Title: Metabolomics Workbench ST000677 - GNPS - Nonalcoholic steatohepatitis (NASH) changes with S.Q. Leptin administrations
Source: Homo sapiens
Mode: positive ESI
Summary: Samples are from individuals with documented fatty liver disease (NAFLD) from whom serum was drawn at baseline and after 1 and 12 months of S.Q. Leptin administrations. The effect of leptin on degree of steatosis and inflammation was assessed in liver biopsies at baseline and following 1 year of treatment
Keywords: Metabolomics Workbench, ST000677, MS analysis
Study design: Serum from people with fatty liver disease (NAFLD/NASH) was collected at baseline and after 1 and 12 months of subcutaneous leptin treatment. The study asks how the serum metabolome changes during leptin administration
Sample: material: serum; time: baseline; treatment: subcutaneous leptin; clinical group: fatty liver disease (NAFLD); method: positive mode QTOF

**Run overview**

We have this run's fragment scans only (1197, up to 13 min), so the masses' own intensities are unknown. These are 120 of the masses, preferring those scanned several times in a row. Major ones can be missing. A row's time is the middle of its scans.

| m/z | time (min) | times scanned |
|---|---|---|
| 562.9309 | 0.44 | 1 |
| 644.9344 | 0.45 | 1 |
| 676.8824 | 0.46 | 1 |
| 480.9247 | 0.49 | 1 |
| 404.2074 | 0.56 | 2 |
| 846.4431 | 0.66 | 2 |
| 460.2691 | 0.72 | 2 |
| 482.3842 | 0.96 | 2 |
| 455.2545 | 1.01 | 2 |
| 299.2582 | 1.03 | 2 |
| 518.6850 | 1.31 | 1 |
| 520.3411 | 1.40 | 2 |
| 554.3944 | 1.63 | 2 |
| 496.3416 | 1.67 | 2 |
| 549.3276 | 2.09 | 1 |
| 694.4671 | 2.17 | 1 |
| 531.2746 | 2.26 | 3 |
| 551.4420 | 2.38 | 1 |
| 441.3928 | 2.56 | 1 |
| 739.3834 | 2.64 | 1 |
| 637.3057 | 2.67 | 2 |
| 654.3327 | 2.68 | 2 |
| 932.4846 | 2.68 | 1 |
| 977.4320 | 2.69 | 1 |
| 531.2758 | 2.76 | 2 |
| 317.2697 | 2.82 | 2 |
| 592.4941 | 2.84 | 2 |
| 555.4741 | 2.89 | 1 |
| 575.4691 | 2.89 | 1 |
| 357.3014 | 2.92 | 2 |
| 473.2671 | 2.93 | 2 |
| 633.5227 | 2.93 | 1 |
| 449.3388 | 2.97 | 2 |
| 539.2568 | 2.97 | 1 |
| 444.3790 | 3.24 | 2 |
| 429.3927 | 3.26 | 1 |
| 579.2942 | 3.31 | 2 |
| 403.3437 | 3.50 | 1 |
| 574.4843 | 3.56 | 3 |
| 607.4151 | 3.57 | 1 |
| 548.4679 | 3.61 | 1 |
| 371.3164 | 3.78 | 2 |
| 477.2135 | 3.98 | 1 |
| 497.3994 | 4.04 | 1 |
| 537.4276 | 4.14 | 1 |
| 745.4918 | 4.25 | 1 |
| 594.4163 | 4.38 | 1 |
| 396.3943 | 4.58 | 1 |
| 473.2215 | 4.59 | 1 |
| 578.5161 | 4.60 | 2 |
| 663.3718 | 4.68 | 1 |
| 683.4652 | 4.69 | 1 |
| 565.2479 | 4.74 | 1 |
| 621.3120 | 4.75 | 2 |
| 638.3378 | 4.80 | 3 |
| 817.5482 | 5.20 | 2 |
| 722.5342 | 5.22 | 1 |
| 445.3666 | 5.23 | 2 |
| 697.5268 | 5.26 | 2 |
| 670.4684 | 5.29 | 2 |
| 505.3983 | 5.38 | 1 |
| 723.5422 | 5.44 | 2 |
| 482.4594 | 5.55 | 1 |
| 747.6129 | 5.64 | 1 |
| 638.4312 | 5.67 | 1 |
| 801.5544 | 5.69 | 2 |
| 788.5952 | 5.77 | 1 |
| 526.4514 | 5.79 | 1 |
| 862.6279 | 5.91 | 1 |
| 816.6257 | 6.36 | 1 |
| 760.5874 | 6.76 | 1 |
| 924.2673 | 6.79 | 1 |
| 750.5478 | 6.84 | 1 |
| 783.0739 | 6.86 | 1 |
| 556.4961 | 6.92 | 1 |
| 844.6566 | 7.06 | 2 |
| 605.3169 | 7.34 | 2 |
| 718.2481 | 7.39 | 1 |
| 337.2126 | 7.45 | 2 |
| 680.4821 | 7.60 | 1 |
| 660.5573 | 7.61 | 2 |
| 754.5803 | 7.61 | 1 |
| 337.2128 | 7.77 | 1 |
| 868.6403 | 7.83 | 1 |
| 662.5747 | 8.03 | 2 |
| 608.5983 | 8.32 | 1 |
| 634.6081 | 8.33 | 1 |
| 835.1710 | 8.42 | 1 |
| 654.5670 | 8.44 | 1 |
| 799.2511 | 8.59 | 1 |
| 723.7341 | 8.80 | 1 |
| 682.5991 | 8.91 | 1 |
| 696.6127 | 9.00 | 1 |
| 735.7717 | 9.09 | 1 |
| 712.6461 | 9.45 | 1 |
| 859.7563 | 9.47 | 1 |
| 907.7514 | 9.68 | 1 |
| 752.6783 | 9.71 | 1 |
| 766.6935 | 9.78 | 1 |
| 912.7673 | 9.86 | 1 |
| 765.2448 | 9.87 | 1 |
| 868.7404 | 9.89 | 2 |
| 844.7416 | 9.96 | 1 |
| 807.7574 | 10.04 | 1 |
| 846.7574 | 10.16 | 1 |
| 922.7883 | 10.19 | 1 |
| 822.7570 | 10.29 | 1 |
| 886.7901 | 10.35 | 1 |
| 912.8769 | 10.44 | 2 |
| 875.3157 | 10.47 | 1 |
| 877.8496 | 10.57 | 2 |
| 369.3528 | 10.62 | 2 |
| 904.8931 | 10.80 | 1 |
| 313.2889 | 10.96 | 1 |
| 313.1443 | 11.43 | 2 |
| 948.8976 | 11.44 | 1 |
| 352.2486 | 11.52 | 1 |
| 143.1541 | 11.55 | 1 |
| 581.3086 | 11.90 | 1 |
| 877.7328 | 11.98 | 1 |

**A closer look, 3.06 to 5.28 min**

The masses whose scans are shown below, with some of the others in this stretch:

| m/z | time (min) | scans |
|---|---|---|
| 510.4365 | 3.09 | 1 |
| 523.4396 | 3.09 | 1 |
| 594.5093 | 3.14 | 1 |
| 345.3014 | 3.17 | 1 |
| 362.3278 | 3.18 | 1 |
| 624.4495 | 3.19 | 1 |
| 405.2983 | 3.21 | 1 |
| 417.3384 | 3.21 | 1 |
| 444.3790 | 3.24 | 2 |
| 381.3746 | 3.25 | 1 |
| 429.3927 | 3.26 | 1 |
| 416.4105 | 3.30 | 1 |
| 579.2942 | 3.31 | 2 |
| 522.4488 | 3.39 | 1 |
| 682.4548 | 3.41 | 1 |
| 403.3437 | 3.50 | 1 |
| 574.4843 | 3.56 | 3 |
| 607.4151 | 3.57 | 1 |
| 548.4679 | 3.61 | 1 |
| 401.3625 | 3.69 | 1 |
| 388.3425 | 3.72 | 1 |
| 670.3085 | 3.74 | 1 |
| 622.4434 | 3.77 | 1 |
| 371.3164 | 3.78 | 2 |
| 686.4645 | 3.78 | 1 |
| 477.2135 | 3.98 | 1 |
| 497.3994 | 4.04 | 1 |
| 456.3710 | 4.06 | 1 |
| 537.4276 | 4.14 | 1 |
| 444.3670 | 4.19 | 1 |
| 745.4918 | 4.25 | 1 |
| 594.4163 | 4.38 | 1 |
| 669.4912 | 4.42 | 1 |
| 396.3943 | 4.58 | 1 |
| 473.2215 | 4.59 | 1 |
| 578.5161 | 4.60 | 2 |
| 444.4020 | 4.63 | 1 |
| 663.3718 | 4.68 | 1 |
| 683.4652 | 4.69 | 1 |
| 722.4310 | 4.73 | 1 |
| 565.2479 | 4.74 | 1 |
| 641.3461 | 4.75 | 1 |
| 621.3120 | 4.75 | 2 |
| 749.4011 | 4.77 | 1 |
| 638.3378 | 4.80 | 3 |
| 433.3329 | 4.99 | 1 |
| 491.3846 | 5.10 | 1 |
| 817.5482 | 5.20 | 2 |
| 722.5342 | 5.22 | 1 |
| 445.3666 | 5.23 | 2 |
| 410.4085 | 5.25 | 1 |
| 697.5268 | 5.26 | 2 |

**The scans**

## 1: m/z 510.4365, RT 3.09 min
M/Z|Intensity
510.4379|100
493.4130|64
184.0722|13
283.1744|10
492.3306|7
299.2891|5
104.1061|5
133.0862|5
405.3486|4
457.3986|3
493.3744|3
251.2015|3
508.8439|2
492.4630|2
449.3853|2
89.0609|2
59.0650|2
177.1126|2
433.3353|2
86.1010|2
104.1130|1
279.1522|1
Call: Likely formula C27H56O7 ([M+NH4]+, ion C27H60NO7+). Likely class: Organooxygen compounds.
Peaks:
- 510.4379 = C27H60NO7+ precursor
- 493.4130 = C27H57O7+ loss of NH3
- 283.1744 = C12H27O7+
Ranked candidates for C27H56O7 [M+NH4]+:
- 0.51 CCCCCCCCCCCCCCCOCCOCCOCCOCCOCCOCCO
- 0.49 something else

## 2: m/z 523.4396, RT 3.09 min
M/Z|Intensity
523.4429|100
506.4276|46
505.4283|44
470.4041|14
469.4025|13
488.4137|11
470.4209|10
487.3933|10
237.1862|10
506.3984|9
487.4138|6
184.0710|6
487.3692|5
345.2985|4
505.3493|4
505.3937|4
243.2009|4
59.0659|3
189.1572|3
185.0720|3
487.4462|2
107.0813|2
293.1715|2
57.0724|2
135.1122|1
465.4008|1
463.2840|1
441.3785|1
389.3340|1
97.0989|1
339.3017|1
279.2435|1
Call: Neutral losses: H2O to 505.4283. By mass alone: 107.0813 C3H11N2O2+.

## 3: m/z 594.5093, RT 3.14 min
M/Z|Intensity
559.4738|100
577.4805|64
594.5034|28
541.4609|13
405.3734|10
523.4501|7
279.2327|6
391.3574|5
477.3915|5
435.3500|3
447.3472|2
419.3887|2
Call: Likely formula C36H64O5 ([M+NH4]+, ion C36H68NO5+).
Peaks:
- 594.5034 = C36H68NO5+ precursor
- 577.4805 = C36H65O5+ loss of NH3
- 559.4738 = C36H63O4+ loss of H2O + NH3
- 541.4609 = C36H61O3+ loss of 2 H2O + NH3
- 523.4501 = C36H59O2+
- 477.3915 = C30H53O4+
- 405.3734 = C27H49O2+
- 391.3574 = C26H47O2+
- 279.2327 = C18H31O2+

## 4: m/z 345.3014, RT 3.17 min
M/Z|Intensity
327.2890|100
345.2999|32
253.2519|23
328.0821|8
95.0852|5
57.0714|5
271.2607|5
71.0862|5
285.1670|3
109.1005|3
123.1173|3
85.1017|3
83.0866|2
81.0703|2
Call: Composition C20H41O4+; not identified further. Likely class: Glycerolipids.
Peaks:
- 345.2999 = C20H41O4+ precursor
- 327.2890 = C20H39O3+ loss of H2O
- 253.2519 = C17H33O+ loss of C3H8O3
- 95.0852 = C7H11+
- 71.0862 = C5H11+

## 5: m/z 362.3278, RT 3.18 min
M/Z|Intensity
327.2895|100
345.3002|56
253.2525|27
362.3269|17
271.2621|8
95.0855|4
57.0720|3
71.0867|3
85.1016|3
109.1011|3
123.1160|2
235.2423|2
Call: Likely the lipid MG 17:0 (C20H40O4, [M+NH4]+).
Peaks:
- 362.3269 = C20H44NO4+ precursor
- 345.3002 = C20H41O4+ loss of NH3
- 327.2895 = C20H39O3+ loss of H2O + NH3
- 271.2621 = C17H35O2+ loss of C3H9NO2
- 253.2525 = C17H33O+

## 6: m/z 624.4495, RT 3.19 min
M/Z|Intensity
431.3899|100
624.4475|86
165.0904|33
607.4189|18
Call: Likely formula C35H58O8 ([M+NH4]+, ion C35H62NO8+). Likely class: Prenol lipids.
Peaks:
- 607.4189 = C35H59O8+ loss of NH3
- 431.3899 = C29H51O2+
- 165.0904 = C10H13O2+
Ranked candidates for C35H58O8 [M+NH4]+:
- 0.23 Cc1c(C)c2c(c(C)c1OC1OC(C(=O)O)C(O)C(O)C1O)CCC(C)(CCCC(C)CCCC(C)CCCC(C)C)O2 (in silico)
- 0.77 something else

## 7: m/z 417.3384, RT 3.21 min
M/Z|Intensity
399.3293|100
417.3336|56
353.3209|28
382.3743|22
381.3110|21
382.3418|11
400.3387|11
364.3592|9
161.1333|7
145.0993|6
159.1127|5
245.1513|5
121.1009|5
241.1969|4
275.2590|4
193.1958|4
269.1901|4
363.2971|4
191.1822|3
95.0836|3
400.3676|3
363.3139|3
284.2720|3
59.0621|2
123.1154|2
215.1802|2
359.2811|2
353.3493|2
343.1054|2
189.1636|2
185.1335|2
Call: Composition C27H45O3+; not identified further.

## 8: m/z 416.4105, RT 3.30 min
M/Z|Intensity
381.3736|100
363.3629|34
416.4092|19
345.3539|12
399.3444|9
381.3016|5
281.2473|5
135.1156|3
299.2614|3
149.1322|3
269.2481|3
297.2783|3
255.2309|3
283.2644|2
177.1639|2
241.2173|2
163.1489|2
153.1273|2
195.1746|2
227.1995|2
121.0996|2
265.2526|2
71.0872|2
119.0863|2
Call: Likely formula C25H50O3 ([M+NH4]+, ion C25H54NO3+). Likely class: Fatty Acyls.
Peaks:
- 416.4092 = C25H54NO3+ precursor
- 381.3736 = C25H49O2+ loss of H2O + NH3
- 363.3629 = C25H47O+ loss of 2 H2O + NH3
- 345.3539 = C25H45+
Ranked candidates for C25H50O3 [M+NH4]+:
- 0.07 17-hydroxypentacosanoic acid, CCCCCCCCC(O)CCCCCCCCCCCCCCCC(=O)O
- 0.07 13-hydroxypentacosanoic acid, CCCCCCCCCCCCC(O)CCCCCCCCCCCC(=O)O (in silico)
- 0.06 16-hydroxypentacosanoic acid, CCCCCCCCCC(O)CCCCCCCCCCCCCCC(=O)O
- 0.05 18-hydroxypentacosanoic acid, CCCCCCCC(O)CCCCCCCCCCCCCCCCC(=O)O
- 0.05 15-Hydroxy-pentacosanoic acid, CCCCCCCCCCC(O)CCCCCCCCCCCCCC(=O)O
- 0.70 something else

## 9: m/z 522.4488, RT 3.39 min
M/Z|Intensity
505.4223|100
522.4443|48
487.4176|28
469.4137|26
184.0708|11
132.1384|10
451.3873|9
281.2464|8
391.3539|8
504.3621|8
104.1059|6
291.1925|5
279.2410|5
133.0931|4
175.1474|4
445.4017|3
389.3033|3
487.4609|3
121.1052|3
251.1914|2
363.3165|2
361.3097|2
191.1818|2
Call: Neutral losses: NH3 to 505.4223. By mass alone: 132.1384 C7H18NO+.

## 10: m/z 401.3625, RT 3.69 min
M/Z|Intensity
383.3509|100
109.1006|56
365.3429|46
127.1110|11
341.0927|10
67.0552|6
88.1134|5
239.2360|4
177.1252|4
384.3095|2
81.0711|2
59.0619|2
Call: Likely formula C24H48O4 ([M+H]+, ion C24H49O4+). Likely class: Fatty Acyls.
Peaks:
- 383.3509 = C24H47O3+ loss of H2O
- 365.3429 = C24H45O2+ loss of 2 H2O
- 239.2360 = C16H31O+
- 127.1110 = C8H15O+
- 109.1006 = C8H13+
- 67.0552 = C5H7+

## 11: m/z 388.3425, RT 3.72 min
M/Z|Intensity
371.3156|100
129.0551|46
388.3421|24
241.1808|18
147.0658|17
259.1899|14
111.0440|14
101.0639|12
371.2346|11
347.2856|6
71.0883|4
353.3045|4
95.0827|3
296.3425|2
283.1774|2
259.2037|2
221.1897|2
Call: Likely Di(2-ethylhexyl) adipate, CCCCC(CC)COC(=O)CCCCC(=O)OCC(CC)CCCC (C22H42O4, [M+NH4]+). Likely class: Fatty Acyls.
Peaks:
- 388.3421 = C22H46NO4+ precursor
- 371.3156 = C22H43O4+ loss of NH3
- 259.1899 = C14H27O4+ from *OC(=O)CCCCC(=O)OCC(CC)CCCC
- 147.0658 = C6H11O4+
- 129.0551 = C6H9O3+
- 111.0440 = C6H7O2+
Ranked candidates for C22H42O4 [M+NH4]+:
- 0.84 Di(2-ethylhexyl) adipate, CCCCC(CC)COC(=O)CCCCC(=O)OCC(CC)CCCC
- 0.07 Dioctyl adipate, CCCCCCCCOC(=O)CCCCC(=O)OCCCCCCCC
- 0.09 something else

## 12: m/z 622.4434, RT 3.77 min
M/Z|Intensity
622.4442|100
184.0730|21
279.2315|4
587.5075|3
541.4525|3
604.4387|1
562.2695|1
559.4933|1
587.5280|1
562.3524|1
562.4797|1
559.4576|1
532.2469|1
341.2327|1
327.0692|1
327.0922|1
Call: [M+H]+ of PC 24:0, C32H64NO8P (rule-based lipid annotation).
Peaks:
- 622.4442 = C32H65NO8P+ precursor
- 279.2315 = C18H31O2+
- 184.0730 = C5H15NO4P+

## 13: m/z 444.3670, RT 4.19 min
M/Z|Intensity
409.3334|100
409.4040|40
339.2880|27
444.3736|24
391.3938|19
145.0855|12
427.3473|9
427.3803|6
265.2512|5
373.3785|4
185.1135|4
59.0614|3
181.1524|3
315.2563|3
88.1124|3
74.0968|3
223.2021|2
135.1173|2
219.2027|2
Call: Likely formula C25H46O5 ([M+NH4]+, ion C25H50NO5+). Likely class: Glycerolipids.
Peaks:
- 444.3736 = C25H50NO5+ precursor
- 409.3334 = C25H45O4+ loss of H2O + NH3
- 339.2880 = C21H39O3+
- 265.2512 = C18H33O+
- 145.0855 = C7H13O3+

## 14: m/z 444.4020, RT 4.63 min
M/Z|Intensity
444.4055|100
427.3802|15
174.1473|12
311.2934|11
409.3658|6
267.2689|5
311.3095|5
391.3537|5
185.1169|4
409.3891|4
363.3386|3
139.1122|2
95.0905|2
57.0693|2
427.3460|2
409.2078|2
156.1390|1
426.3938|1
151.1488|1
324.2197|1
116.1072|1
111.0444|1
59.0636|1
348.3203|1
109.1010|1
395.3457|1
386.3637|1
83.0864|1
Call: Best ion formula, uncertain: C26H54NO4+. Likely class: Fatty Acyls.
Peaks:
- 444.4055 = C26H54NO4+ precursor
- 427.3802 = C26H51O4+ loss of NH3
- 426.3938 = C26H52NO3+ loss of H2O
- 409.3658 = C26H49O3+ loss of H2O + NH3
- 311.2934 = C20H39O2+
- 267.2689 = C18H35O+
- 185.1169 = C10H17O3+
- 156.1390 = C9H18NO+
- 151.1488 = C11H19+
- 139.1122 = C9H15O+
- 111.0444 = C6H7O2+
- 109.1010 = C8H13+
- 57.0693 = C4H9+

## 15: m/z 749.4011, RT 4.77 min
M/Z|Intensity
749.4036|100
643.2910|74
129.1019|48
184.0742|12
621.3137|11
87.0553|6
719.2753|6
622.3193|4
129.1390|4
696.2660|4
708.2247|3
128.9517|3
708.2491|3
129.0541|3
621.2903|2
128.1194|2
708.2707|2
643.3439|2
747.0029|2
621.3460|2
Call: By mass alone: 129.1390 C7H17N2+, 87.0553 C3H7N2O+.

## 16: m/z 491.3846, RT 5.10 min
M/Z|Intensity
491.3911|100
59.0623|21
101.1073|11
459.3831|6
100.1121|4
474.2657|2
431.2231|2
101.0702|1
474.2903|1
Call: By mass alone: 101.1073 C5H13N2+, 101.0702 C4H9N2O+, 100.1121 C6H14N+.

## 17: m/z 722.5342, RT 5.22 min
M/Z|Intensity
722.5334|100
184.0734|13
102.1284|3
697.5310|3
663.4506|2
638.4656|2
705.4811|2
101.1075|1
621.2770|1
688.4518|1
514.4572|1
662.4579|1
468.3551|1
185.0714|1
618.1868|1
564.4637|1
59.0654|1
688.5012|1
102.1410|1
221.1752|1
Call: By mass alone: 102.1284 C6H16N+, 101.1075 C5H13N2+.

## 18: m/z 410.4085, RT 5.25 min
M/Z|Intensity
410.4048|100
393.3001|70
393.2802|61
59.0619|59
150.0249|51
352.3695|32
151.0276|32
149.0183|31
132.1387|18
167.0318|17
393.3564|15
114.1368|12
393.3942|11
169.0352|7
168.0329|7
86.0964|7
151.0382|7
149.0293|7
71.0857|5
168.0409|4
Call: By mass alone: 132.1387 C7H18NO+, 86.0964 C5H12N+, 71.0857 C5H11+.

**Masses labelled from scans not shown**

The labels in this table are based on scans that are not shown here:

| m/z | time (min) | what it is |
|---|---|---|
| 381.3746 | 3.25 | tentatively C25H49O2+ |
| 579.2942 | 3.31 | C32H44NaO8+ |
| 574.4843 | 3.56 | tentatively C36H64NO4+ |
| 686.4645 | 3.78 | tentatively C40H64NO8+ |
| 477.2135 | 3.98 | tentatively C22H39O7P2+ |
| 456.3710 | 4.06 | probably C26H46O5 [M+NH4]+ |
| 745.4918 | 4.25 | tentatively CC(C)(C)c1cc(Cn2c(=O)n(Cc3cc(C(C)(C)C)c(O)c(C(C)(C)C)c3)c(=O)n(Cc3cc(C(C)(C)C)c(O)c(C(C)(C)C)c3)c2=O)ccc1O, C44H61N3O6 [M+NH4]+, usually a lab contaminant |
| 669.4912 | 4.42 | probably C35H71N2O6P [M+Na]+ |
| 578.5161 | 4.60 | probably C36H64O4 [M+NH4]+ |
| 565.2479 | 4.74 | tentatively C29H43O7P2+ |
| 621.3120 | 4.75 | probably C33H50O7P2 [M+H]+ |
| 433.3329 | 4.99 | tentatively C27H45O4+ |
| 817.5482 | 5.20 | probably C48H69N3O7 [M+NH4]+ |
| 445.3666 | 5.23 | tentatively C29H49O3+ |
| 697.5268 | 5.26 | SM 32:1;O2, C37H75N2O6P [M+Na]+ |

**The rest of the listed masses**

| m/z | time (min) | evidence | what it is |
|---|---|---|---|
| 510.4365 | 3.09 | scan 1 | probably C27H56O7 [M+NH4]+ |
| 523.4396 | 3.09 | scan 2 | not assigned |
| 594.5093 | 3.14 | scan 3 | probably C36H64O5 [M+NH4]+ |
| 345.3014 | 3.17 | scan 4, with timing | probably [M+H]+ of the molecule that gives 362.3278 (likely MG 17:0) |
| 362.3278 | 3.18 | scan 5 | likely MG 17:0, C20H40O4 [M+NH4]+ |
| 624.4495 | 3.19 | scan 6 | probably C35H58O8 [M+NH4]+ |
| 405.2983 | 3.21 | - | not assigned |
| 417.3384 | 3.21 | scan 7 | probably C27H45O3+ |
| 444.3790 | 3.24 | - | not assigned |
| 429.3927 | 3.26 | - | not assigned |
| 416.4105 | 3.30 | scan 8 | probably C25H50O3 [M+NH4]+ |
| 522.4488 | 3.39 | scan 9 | not assigned |
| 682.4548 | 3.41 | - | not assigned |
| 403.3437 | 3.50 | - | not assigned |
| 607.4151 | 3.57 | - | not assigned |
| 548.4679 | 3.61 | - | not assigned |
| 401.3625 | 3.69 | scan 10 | probably C24H48O4 [M+H]+ |
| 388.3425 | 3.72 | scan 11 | likely Di(2-ethylhexyl) adipate, C22H42O4 [M+NH4]+, usually a lab contaminant |
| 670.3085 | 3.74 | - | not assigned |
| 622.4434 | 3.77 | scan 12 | PC 24:0, C32H64NO8P [M+H]+ |
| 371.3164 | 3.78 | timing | probably [M+H]+ of the molecule that gives 388.3425 (likely Di(2-ethylhexyl) adipate), usually a lab contaminant |
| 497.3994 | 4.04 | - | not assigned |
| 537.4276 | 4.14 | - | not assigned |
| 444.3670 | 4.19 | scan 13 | probably C25H46O5 [M+NH4]+ |
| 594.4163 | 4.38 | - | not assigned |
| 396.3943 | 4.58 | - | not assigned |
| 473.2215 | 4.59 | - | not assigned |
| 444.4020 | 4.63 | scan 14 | tentatively C26H54NO4+ |
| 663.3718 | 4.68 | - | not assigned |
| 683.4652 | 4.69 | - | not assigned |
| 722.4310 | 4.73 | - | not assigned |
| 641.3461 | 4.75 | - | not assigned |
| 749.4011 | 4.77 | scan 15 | not assigned |
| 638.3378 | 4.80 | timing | probably [M+NH4]+ of the molecule that gives 621.3120 (C33H50O7P2) |
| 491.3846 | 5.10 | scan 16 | not assigned |
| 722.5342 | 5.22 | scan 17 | not assigned |
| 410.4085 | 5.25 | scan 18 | not assigned |

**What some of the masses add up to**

- At 3.18 min, 2 masses probably come from one molecule, likely MG 17:0 (C20H40O4): 362.3278 [M+NH4]+ and 345.3014 [M+H]+.
- At 3.72 min, 2 masses probably come from one molecule, likely Di(2-ethylhexyl) adipate (C22H42O4), usually a lab contaminant: 388.3425 [M+NH4]+ and 371.3164 [M+H]+.
- At 4.75 min, 2 masses probably come from one molecule, C33H50O7P2: 621.3120 [M+H]+ and 638.3378 [M+NH4]+.